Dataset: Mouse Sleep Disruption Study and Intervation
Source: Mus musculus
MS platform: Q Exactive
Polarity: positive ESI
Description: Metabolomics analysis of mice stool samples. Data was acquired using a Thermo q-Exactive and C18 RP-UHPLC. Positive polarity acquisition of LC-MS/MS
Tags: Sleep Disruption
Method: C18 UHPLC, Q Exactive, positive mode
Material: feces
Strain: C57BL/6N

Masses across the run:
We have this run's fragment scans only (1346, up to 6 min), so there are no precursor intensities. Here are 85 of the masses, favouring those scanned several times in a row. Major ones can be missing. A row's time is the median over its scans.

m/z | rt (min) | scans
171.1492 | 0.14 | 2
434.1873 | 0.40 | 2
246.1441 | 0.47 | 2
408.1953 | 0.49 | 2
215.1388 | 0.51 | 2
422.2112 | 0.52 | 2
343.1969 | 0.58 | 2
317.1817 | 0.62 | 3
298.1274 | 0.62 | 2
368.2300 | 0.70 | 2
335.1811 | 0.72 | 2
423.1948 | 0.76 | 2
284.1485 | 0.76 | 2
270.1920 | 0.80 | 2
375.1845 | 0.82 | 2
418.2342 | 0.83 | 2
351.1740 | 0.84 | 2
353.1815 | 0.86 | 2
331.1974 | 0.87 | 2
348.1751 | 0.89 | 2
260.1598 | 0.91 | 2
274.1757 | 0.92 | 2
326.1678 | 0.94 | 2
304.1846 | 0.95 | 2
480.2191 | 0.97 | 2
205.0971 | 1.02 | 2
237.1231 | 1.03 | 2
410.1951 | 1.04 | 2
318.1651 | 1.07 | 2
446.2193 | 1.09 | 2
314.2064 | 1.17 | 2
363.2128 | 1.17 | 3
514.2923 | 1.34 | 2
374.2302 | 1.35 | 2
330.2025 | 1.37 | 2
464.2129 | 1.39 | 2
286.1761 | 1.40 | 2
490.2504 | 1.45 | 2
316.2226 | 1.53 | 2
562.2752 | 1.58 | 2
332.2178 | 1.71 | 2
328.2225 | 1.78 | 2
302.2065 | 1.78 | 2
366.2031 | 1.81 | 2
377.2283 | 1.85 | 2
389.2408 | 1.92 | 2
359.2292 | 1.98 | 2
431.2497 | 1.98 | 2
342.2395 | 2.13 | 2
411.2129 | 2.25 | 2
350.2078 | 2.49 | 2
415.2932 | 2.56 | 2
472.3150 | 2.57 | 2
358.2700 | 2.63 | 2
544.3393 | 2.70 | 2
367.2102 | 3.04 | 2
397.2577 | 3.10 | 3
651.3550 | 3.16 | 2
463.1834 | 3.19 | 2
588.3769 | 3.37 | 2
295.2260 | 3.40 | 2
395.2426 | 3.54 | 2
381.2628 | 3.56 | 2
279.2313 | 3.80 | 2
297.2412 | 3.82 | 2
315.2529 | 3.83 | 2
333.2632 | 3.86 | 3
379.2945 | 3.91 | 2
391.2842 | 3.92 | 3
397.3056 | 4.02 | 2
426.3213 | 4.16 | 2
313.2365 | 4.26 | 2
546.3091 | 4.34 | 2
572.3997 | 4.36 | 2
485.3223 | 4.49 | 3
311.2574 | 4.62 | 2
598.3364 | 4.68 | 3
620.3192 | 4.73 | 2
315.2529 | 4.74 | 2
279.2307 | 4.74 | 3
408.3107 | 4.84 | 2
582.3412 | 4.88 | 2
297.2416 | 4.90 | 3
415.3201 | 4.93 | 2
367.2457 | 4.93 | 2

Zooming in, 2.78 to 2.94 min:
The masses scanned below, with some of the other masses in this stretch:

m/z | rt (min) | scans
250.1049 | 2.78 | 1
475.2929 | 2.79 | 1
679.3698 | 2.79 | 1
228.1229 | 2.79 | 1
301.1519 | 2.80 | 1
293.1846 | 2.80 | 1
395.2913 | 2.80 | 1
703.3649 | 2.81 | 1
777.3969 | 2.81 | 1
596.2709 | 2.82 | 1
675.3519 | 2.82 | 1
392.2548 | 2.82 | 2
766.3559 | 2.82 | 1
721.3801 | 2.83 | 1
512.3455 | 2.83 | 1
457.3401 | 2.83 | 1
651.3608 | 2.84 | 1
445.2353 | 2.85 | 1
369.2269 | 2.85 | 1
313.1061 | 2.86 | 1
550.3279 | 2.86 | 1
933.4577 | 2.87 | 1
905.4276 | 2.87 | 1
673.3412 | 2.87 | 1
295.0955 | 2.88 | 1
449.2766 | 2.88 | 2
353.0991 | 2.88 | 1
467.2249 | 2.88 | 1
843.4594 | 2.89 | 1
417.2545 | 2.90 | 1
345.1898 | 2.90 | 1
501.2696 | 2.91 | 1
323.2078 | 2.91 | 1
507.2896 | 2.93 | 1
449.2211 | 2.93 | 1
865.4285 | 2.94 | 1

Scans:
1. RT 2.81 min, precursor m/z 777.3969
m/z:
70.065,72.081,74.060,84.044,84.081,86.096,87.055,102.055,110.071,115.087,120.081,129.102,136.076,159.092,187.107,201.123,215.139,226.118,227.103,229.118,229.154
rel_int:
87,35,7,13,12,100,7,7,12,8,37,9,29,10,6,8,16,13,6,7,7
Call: Small ions: 159.092 C10H11N2+, 115.087 C5H11N2O+, 102.055 C4H8NO2+, 87.055 C3H7N2O+, 86.096 C5H12N+, 84.081 C5H10N+, 84.044 C4H6NO+, 74.060 C3H8NO+, 72.081 C4H10N+, 70.065 C4H8N+.

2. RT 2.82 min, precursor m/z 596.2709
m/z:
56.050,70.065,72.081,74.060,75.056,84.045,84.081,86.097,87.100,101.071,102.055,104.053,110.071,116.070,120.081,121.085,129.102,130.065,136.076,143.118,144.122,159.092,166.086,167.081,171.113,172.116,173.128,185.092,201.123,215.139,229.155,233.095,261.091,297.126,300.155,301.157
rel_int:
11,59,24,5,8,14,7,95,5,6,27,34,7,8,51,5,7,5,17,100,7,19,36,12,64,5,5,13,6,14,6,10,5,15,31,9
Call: Composition C27H42N5O8S+; not identified further.
Annotated peaks: m/z 300.155 C13H22N3O5+ | m/z 229.155 C11H21N2O3+ | m/z 215.139 C10H19N2O3+ | m/z 201.123 C9H17N2O3+ | m/z 185.092 C8H13N2O3+ | m/z 173.128 C8H17N2O2+ | m/z 171.113 C8H15N2O2+ | m/z 167.081 C8H11N2O2+ | m/z 166.086 C9H12NO2+ | m/z 159.092 C10H11N2+ | m/z 143.118 C7H15N2O+ | m/z 130.065 C9H8N+ | m/z 116.070 C5H10NO2+ | m/z 110.071 C5H8N3+ | m/z 104.053 C4H10NS+ | m/z 102.055 C4H8NO2+ | m/z 101.071 C4H9N2O+ | m/z 86.097 C5H12N+ | m/z 84.081 C5H10N+ | m/z 84.045 C4H6NO+ | m/z 75.056 C2H7N2O+ | m/z 74.060 C3H8NO+ | m/z 72.081 C4H10N+ | m/z 70.065 C4H8N+ | m/z 56.050 C3H6N+

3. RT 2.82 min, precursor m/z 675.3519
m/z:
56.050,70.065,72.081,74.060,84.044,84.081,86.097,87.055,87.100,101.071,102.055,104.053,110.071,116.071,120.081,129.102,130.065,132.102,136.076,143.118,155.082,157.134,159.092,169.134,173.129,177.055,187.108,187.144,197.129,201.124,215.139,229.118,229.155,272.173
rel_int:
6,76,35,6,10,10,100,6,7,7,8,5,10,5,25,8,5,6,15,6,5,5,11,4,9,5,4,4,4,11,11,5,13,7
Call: Small ions: 173.129 C8H17N2O2+, 159.092 C10H11N2+, 157.134 C8H17N2O+, 132.102 C6H14NO2+, 116.071 C5H10NO2+, 110.071 C5H8N3+, 102.055 C4H8NO2+, 101.071 C4H9N2O+, 87.055 C3H7N2O+, 86.097 C5H12N+, 84.081 C5H10N+, 84.044 C4H6NO+, 74.060 C3H8NO+, 72.081 C4H10N+, 70.065 C4H8N+, 56.050 C3H6N+.

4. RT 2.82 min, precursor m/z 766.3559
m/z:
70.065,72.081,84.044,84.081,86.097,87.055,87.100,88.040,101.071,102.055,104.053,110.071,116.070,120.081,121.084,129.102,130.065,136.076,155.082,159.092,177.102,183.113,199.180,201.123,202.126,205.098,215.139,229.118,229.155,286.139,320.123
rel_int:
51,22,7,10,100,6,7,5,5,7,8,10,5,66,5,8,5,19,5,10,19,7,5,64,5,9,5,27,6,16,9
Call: Small ions: 159.092 C10H11N2+, 155.082 C7H11N2O2+, 130.065 C9H8N+, 110.071 C5H8N3+, 102.055 C4H8NO2+, 87.055 C3H7N2O+, 86.097 C5H12N+, 84.081 C5H10N+, 84.044 C4H6NO+, 72.081 C4H10N+, 70.065 C4H8N+.

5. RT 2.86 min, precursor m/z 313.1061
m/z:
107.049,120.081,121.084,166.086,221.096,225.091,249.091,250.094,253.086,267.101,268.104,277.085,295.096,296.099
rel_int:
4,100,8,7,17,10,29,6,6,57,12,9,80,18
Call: Neutral losses: H2O to 295.096, CH2O2 to 267.101, CH2O2 + H2O to 249.091.

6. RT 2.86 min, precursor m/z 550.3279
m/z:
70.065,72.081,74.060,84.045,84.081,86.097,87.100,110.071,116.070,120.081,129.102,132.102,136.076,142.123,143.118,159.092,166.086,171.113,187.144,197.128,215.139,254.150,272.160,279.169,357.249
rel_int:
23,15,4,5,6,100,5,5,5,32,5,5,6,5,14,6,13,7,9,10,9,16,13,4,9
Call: Small ions: 171.113 C8H15N2O2+, 159.092 C10H11N2+, 143.118 C7H15N2O+, 86.097 C5H12N+, 84.081 C5H10N+, 84.045 C4H6NO+, 72.081 C4H10N+, 70.065 C4H8N+.

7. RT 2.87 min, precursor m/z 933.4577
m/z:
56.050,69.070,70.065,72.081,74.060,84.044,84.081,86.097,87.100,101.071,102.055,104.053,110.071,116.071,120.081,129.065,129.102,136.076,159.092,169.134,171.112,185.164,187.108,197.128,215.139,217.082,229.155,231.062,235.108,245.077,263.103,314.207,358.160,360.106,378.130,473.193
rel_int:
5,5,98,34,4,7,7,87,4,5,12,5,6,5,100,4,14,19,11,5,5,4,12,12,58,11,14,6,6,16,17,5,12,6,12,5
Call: Ion formula probably C44H69N8O10S2+. Another ion of the same compound would help confirm this.
Annotated peaks: m/z 229.155 C11H21N2O3+ | m/z 215.139 C10H19N2O3+ | m/z 187.108 C8H15N2O3+ | m/z 185.164 C10H21N2O+ | m/z 171.112 C8H15N2O2+ | m/z 169.134 C9H17N2O+ | m/z 159.092 C10H11N2+ | m/z 129.065 C5H9N2O2+ | m/z 116.071 C5H10NO2+ | m/z 110.071 C5H8N3+ | m/z 104.053 C4H10NS+ | m/z 102.055 C4H8NO2+ | m/z 101.071 C4H9N2O+ | m/z 86.097 C5H12N+ | m/z 84.081 C5H10N+ | m/z 84.044 C4H6NO+ | m/z 74.060 C3H8NO+ | m/z 72.081 C4H10N+ | m/z 70.065 C4H8N+ | m/z 69.070 C5H9+ | m/z 56.050 C3H6N+

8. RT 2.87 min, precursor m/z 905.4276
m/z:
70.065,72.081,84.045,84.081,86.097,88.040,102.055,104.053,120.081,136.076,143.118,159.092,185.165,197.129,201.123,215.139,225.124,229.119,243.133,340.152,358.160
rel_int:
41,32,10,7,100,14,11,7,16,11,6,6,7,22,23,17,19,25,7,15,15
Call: Small ions: 159.092 C10H11N2+, 143.118 C7H15N2O+, 102.055 C4H8NO2+, 88.040 C3H6NO2+, 86.097 C5H12N+, 84.081 C5H10N+, 84.045 C4H6NO+, 72.081 C4H10N+, 70.065 C4H8N+.

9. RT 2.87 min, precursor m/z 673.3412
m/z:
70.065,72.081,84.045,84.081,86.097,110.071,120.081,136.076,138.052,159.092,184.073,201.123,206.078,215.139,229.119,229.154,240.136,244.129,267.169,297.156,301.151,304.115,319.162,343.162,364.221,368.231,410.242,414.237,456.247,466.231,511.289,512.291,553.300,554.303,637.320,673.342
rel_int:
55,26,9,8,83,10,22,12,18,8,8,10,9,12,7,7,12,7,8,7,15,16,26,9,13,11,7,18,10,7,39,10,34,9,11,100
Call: Ion formula probably C32H50N4NaO10+.
Annotated peaks: m/z 673.342 C32H50N4NaO10+ precursor | m/z 511.289 C26H40N4NaO5+ | m/z 466.231 C24H33N3NaO5+ | m/z 410.242 C22H33N3NaO3+ | m/z 267.169 C12H24N2NaO3+ | m/z 244.129 C10H18N3O4+ | m/z 240.136 C14H19NNaO+ | m/z 229.154 C11H21N2O3+ | m/z 215.139 C10H19N2O3+ | m/z 206.078 C9H13NNaO3+ | m/z 201.123 C9H17N2O3+ | m/z 159.092 C10H11N2+ | m/z 138.052 C5H9NNaO2+ | m/z 110.071 C5H8N3+ | m/z 86.097 C5H12N+ | m/z 84.081 C5H10N+ | m/z 84.045 C4H6NO+ | m/z 72.081 C4H10N+ | m/z 70.065 C4H8N+

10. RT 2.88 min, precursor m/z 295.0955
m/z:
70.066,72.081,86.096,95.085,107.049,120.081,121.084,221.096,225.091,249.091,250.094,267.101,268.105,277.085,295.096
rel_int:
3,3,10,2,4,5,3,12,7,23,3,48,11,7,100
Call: Candidate ion formulas, none certain: C10H19N2O6S+, score 0.47; C13H16ClN4O2+, score 0.44. Neutral losses: H2O to 277.085, CO to 267.101, CH2O2 to 249.091, C2H2O3 to 221.096. Small ions: 107.049 C7H7O+, 86.096 C5H12N+, 72.081 C4H10N+, 70.066 C4H8N+.

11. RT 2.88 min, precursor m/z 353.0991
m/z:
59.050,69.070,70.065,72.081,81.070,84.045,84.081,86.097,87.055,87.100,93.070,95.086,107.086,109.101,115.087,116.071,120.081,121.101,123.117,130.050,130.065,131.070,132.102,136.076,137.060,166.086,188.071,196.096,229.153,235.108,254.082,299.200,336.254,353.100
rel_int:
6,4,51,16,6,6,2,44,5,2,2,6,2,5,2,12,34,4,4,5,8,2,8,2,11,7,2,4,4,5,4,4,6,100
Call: Candidate ion formulas, none certain: C15H17N2O8+, score 0.10. Small ions: 132.102 C6H14NO2+, 130.065 C9H8N+, 130.050 C5H8NO3+, 123.117 C9H15+, 121.101 C9H13+, 116.071 C5H10NO2+, 109.101 C8H13+, 95.086 C7H11+, 87.055 C3H7N2O+, 86.097 C5H12N+, 84.045 C4H6NO+, 81.070 C6H9+, 72.081 C4H10N+, 70.065 C4H8N+, 69.070 C5H9+, 59.050 C3H7O+.

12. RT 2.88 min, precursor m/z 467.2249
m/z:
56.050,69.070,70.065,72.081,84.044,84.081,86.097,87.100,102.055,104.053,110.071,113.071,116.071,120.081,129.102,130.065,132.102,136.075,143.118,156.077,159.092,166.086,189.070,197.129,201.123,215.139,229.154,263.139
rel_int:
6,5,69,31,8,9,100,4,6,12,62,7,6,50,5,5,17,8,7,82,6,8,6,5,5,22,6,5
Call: Candidate ion formulas, none certain: C20H31N6O7+, score 0.11. Small ions: 159.092 C10H11N2+, 143.118 C7H15N2O+, 132.102 C6H14NO2+, 116.071 C5H10NO2+, 113.071 C5H9N2O+, 110.071 C5H8N3+, 102.055 C4H8NO2+, 86.097 C5H12N+, 84.081 C5H10N+, 84.044 C4H6NO+, 72.081 C4H10N+, 70.065 C4H8N+, 56.050 C3H6N+.

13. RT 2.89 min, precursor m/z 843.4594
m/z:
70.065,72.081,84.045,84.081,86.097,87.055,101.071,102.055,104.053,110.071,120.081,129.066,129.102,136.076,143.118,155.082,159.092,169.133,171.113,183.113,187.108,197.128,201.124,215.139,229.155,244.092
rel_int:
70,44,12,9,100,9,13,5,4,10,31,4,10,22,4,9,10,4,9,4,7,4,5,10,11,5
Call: Small ions: 171.113 C8H15N2O2+, 159.092 C10H11N2+, 155.082 C7H11N2O2+, 110.071 C5H8N3+, 101.071 C4H9N2O+, 87.055 C3H7N2O+, 86.097 C5H12N+, 84.081 C5H10N+, 84.045 C4H6NO+, 72.081 C4H10N+, 70.065 C4H8N+.

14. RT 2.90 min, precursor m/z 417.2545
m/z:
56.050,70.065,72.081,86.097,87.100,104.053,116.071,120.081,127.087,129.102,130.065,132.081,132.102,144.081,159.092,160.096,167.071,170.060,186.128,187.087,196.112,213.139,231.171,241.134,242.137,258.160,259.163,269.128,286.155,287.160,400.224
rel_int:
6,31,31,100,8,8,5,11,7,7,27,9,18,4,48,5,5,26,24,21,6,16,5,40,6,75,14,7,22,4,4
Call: Small ions: 159.092 C10H11N2+, 132.102 C6H14NO2+, 132.081 C9H10N+, 130.065 C9H8N+, 127.087 C6H11N2O+, 86.097 C5H12N+, 72.081 C4H10N+, 70.065 C4H8N+, 56.050 C3H6N+.

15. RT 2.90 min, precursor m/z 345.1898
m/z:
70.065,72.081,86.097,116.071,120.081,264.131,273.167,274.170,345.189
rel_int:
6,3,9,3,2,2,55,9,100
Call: Small ions: 86.097 C5H12N+, 70.065 C4H8N+.

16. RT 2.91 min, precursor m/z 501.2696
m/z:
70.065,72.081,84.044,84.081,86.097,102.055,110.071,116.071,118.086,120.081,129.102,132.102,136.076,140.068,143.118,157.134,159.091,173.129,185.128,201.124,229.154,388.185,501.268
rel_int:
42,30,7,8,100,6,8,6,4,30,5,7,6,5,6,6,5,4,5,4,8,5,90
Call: Candidate ion formulas, none certain: C26H37N4O6+, score 0.09. Small ions: 157.134 C8H17N2O+, 143.118 C7H15N2O+, 132.102 C6H14NO2+, 116.071 C5H10NO2+, 110.071 C5H8N3+, 102.055 C4H8NO2+, 86.097 C5H12N+, 84.081 C5H10N+, 84.044 C4H6NO+, 72.081 C4H10N+, 70.065 C4H8N+.

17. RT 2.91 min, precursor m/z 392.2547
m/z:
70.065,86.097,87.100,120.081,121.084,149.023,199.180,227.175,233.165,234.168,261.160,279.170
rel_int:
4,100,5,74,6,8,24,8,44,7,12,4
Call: Likely formula C21H33N3O4 ([M+H]+, ion C21H34N3O4+).
Annotated peaks: m/z 279.170 C15H23N2O3+ | m/z 261.160 C15H21N2O2+ | m/z 233.165 C14H21N2O+ | m/z 227.175 C12H23N2O2+ | m/z 199.180 C11H23N2O+ | m/z 149.023 C8H5O3+ | m/z 86.097 C5H12N+ | m/z 70.065 C4H8N+
Ranked candidates for C21H33N3O4 [M+H]+: Leu-Leu-Phe, CC(C)CC(N)C(=O)NC(CC(C)C)C(=O)NC(Cc1ccccc1)C(=O)O (14%) | Ile-Leu-Phe, CCC(C)C(N)C(=O)NC(CC(C)C)C(=O)NC(Cc1ccccc1)C(=O)O (5%) | Ile-Ile-Phe, CCC(C)C(N)C(=O)NC(C(=O)NC(Cc1ccccc1)C(=O)O)C(C)CC (4%) | Leu-Ile-Phe, CCC(C)C(NC(=O)C(N)CC(C)C)C(=O)NC(Cc1ccccc1)C(=O)O (3%) | other (74%)

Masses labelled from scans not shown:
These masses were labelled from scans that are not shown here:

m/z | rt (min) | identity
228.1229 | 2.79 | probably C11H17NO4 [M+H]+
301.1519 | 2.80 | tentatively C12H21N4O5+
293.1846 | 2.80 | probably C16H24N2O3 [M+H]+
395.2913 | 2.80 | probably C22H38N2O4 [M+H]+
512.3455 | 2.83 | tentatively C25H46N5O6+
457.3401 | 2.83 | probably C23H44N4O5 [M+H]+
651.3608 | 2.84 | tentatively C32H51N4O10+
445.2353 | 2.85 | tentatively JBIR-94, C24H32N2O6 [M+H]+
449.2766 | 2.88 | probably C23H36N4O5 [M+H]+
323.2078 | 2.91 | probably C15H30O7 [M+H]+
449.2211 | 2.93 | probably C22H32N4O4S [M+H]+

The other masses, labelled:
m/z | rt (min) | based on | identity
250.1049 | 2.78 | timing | probably [M+Na]+ of the molecule that gives 228.1229 (C11H17NO4)
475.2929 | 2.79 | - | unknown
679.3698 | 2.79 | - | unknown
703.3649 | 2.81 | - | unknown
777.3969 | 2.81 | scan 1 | unknown
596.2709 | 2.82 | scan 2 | C27H42N5O8S+
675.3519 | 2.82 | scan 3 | unknown
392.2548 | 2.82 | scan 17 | probably C21H33N3O4 [M+H]+
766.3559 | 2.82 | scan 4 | unknown
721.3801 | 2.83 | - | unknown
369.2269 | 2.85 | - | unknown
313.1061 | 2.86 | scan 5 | unknown
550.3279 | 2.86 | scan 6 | unknown
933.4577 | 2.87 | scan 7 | tentatively C44H69N8O10S2+
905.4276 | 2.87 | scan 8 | unknown
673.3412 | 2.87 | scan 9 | tentatively C32H50N4NaO10+
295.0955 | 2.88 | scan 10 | unknown
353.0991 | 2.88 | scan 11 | unknown
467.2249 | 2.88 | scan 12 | unknown
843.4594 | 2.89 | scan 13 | unknown
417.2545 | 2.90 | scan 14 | unknown
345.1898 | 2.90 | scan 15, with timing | probably [M+Na]+ of the molecule that gives 323.2078 (C15H30O7)
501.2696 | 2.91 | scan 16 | unknown
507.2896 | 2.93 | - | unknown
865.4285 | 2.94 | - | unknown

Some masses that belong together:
- At 2.79 min, 2 masses probably come from one molecule, C11H17NO4: 228.1229 [M+H]+ and 250.1049 [M+Na]+.
- At 2.91 min, 2 masses probably come from one molecule, C15H30O7: 323.2078 [M+H]+ and 345.1898 [M+Na]+.